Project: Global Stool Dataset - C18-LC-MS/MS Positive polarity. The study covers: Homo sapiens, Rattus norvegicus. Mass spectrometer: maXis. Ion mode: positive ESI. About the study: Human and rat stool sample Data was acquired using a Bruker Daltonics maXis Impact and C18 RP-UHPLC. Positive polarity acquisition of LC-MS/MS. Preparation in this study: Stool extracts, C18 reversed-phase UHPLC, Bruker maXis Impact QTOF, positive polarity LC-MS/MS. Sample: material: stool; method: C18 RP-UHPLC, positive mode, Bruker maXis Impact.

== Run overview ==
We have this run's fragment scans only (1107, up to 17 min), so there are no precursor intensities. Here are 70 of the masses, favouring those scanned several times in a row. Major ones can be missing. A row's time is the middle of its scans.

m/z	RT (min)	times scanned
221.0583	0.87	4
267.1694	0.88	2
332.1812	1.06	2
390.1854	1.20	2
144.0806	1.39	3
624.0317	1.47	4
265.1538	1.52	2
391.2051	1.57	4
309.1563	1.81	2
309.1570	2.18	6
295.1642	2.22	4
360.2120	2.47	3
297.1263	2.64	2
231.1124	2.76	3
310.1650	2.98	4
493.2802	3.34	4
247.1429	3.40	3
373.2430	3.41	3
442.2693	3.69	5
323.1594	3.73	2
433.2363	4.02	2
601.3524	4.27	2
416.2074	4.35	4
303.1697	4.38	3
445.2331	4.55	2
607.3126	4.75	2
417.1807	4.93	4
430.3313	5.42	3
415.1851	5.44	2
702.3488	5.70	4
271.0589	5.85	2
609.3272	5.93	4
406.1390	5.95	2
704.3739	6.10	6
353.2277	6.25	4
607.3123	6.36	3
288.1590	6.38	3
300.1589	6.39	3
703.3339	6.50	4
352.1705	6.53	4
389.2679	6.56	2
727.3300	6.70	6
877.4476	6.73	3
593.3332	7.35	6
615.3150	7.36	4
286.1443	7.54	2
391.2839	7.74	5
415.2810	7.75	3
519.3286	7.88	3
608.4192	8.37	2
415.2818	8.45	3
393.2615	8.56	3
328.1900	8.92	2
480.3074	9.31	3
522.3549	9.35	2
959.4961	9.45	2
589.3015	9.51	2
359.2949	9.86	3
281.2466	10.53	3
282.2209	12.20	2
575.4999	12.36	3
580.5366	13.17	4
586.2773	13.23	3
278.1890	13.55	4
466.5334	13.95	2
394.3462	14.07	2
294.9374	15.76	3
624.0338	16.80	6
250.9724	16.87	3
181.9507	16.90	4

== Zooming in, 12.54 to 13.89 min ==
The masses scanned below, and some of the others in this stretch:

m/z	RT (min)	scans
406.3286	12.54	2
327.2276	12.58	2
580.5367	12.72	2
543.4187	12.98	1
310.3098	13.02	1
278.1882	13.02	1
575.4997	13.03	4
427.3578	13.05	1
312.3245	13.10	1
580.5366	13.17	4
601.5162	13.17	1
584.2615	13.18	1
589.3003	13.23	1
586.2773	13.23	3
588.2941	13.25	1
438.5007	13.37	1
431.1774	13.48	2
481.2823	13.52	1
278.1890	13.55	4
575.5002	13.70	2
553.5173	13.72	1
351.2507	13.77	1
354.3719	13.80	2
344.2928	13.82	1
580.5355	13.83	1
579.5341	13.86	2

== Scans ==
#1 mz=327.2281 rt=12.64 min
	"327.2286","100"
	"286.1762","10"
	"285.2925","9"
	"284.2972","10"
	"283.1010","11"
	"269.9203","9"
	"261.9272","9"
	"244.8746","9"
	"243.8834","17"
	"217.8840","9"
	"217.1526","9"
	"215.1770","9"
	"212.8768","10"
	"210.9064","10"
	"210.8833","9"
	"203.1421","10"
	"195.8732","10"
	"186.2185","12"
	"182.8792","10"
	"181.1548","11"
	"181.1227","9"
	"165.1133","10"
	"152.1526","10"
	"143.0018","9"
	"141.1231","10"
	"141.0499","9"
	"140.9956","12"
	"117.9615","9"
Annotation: Ion formula probably C20H32NaO2+. This scan alone may not settle the call.

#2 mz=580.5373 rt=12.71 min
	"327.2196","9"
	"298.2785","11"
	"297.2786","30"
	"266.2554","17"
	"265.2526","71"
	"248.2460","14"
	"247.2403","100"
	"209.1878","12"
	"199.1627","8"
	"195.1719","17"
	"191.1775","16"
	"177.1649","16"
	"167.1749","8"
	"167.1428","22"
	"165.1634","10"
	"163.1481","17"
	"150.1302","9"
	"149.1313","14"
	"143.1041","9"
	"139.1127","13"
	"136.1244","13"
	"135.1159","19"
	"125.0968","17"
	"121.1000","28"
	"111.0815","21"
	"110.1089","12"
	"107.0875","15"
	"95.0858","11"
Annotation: By mass alone: 167.1428 C11H19O+, 165.1634 C12H21+, 163.1481 C12H19+, 135.1159 C10H15+, 95.0858 C7H11+.

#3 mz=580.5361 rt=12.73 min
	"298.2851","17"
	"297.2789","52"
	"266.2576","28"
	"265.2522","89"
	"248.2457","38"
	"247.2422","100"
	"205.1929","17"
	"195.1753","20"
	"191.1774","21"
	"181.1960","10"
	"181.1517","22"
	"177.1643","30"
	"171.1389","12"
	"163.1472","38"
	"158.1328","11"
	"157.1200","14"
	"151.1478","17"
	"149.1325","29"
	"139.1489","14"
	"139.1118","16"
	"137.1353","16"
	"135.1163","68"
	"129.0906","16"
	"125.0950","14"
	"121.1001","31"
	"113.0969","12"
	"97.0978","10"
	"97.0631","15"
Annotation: By mass alone: 163.1472 C12H19+, 151.1478 C11H19+, 149.1325 C11H17+, 139.1118 C9H15O+, 135.1163 C10H15+, 129.0906 C7H13O2+, 121.1001 C9H13+.

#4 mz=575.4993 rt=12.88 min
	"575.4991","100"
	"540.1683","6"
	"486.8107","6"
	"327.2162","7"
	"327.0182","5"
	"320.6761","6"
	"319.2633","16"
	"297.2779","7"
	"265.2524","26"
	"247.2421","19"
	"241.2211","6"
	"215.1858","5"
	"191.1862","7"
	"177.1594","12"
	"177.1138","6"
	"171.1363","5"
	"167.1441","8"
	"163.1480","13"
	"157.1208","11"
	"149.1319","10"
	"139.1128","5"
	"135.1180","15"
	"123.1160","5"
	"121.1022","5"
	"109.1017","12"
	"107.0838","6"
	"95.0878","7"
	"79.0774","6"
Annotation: By mass alone: 163.1480 C12H19+, 149.1319 C11H17+, 123.1160 C9H15+.

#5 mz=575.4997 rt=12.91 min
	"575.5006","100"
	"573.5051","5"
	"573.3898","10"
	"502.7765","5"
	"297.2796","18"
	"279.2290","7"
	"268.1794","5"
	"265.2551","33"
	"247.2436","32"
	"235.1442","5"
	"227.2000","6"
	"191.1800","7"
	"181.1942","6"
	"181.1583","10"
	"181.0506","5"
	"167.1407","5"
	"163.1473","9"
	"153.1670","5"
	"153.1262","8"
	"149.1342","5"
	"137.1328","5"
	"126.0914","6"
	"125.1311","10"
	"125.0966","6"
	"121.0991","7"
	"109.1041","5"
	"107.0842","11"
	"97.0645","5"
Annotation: By mass alone: 163.1473 C12H19+, 126.0914 C7H12NO+, 97.0645 C6H9O+.

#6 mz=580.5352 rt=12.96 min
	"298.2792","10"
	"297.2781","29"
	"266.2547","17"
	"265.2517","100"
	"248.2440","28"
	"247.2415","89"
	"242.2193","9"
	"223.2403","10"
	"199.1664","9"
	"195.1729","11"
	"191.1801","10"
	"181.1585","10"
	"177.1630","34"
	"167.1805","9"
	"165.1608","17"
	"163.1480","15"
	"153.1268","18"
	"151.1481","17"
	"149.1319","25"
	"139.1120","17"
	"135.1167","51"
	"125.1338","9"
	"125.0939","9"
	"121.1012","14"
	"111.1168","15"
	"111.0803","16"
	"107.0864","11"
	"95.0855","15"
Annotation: By mass alone: 163.1480 C12H19+, 153.1268 C10H17O+, 151.1481 C11H19+, 149.1319 C11H17+, 139.1120 C9H15O+, 135.1167 C10H15+, 121.1012 C9H13+, 111.1168 C8H15+, 111.0803 C7H11O+, 95.0855 C7H11+.

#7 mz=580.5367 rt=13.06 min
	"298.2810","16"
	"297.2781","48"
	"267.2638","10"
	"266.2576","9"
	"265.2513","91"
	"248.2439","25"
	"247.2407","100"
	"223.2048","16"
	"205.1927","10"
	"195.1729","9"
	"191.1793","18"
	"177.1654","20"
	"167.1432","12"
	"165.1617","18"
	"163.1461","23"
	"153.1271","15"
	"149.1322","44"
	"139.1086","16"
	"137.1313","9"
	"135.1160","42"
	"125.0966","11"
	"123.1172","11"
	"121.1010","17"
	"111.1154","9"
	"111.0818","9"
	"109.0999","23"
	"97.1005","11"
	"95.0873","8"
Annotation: By mass alone: 167.1432 C11H19O+, 153.1271 C10H17O+, 149.1322 C11H17+, 135.1160 C10H15+, 121.1010 C9H13+, 97.1005 C7H13+.

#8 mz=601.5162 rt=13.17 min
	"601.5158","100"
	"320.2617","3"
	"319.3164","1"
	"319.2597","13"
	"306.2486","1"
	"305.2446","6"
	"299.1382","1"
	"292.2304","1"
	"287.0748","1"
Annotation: Ion formula probably C37H70NaO4+.
Peaks:
- 305.2446 C18H34NaO2+
- 319.2597 C19H36NaO2+
- 601.5158 C37H70NaO4+ precursor

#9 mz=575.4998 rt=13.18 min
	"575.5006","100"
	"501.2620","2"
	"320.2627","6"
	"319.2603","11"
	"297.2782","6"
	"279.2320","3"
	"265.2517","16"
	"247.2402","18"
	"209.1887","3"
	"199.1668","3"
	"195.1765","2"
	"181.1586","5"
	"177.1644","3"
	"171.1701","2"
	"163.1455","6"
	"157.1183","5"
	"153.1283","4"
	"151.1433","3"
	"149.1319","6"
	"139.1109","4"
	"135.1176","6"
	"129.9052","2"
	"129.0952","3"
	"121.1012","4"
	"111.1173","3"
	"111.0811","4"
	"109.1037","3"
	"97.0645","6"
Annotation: By mass alone: 149.1319 C11H17+, 121.1012 C9H13+, 97.0645 C6H9O+.

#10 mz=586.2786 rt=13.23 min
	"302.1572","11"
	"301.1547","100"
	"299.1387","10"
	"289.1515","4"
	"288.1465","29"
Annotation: Candidate ion formulas, none certain: C27H44N3O9S+, score 0.12.

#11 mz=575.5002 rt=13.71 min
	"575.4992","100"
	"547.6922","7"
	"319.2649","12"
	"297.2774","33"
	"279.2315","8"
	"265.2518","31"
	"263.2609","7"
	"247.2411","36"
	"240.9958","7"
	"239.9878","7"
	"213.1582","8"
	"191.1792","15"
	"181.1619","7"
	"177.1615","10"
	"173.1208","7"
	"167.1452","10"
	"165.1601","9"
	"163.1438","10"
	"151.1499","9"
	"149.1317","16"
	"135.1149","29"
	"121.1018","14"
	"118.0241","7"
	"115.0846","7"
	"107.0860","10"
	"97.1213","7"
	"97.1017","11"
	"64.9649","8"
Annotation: The ion is C35H68NaO4+. This ion alone may not settle the call.

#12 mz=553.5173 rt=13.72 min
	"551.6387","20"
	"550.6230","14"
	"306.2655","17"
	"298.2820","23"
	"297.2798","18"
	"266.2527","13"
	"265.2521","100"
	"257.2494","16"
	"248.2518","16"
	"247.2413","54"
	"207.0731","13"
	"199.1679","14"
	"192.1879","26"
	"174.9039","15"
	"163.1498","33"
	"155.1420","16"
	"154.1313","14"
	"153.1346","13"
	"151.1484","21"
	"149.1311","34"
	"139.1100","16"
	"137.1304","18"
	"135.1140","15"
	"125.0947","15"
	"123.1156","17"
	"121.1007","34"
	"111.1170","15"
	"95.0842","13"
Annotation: The ion is C35H69O4+.

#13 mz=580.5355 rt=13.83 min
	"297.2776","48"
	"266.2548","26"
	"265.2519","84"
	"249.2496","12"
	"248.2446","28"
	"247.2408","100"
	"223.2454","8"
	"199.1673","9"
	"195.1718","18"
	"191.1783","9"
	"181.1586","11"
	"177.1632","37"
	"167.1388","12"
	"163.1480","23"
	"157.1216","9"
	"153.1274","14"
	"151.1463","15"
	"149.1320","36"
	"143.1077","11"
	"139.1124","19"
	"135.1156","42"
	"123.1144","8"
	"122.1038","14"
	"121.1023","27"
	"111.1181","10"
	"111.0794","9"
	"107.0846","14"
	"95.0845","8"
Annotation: By mass alone: 163.1480 C12H19+, 157.1216 C9H17O2+, 153.1274 C10H17O+, 149.1320 C11H17+, 107.0846 C8H11+, 95.0845 C7H11+.

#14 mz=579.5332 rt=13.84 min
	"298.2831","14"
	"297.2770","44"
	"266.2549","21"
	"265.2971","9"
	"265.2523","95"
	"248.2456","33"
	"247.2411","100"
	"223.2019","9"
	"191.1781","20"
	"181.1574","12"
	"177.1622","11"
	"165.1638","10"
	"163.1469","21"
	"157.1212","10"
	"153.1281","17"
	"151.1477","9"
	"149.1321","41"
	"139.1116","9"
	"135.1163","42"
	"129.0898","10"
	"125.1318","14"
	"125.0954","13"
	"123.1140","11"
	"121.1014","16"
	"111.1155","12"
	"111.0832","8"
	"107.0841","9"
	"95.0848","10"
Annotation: Ion formula probably C37H71O4+. Confidence 0.61.
Peaks:
- 95.0848 C7H11+
- 111.1155 C8H15+
- 121.1014 C9H13+
- 125.0954 C8H13O+
- 125.1318 C9H17+
- 129.0898 C7H13O2+
- 135.1163 C10H15+
- 139.1116 C9H15O+
- 149.1321 C11H17+
- 151.1477 C11H19+
- 157.1212 C9H17O2+
- 163.1469 C12H19+
- 165.1638 C12H21+
- 181.1574 C12H21O+
- 191.1781 C14H23+
- 247.2411 C18H31+
- 265.2523 C18H33O+
- 297.2770 C19H37O2+

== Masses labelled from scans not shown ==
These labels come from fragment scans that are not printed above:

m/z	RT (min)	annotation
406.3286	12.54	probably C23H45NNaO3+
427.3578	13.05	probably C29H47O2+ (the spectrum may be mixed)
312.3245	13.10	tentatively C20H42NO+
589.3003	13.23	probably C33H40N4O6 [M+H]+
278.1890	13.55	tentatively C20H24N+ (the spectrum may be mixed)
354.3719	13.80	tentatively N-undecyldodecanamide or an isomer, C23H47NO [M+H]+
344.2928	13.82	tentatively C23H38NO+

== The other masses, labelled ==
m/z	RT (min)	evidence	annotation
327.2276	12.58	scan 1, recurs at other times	tentatively C20H32NaO2+ (perhaps background, or a peak's tail)
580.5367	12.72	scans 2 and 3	no label
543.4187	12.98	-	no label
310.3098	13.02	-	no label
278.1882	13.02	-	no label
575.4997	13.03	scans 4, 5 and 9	no label
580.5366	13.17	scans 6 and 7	no label
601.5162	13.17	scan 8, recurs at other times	tentatively C37H70NaO4+ (perhaps background, or a peak's tail)
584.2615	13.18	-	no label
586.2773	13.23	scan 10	no label
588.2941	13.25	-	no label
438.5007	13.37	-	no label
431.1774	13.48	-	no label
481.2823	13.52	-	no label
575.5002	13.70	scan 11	probably C35H68NaO4+
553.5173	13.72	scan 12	probably C35H69O4+
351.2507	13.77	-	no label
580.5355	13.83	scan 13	no label
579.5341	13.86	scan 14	tentatively C37H71O4+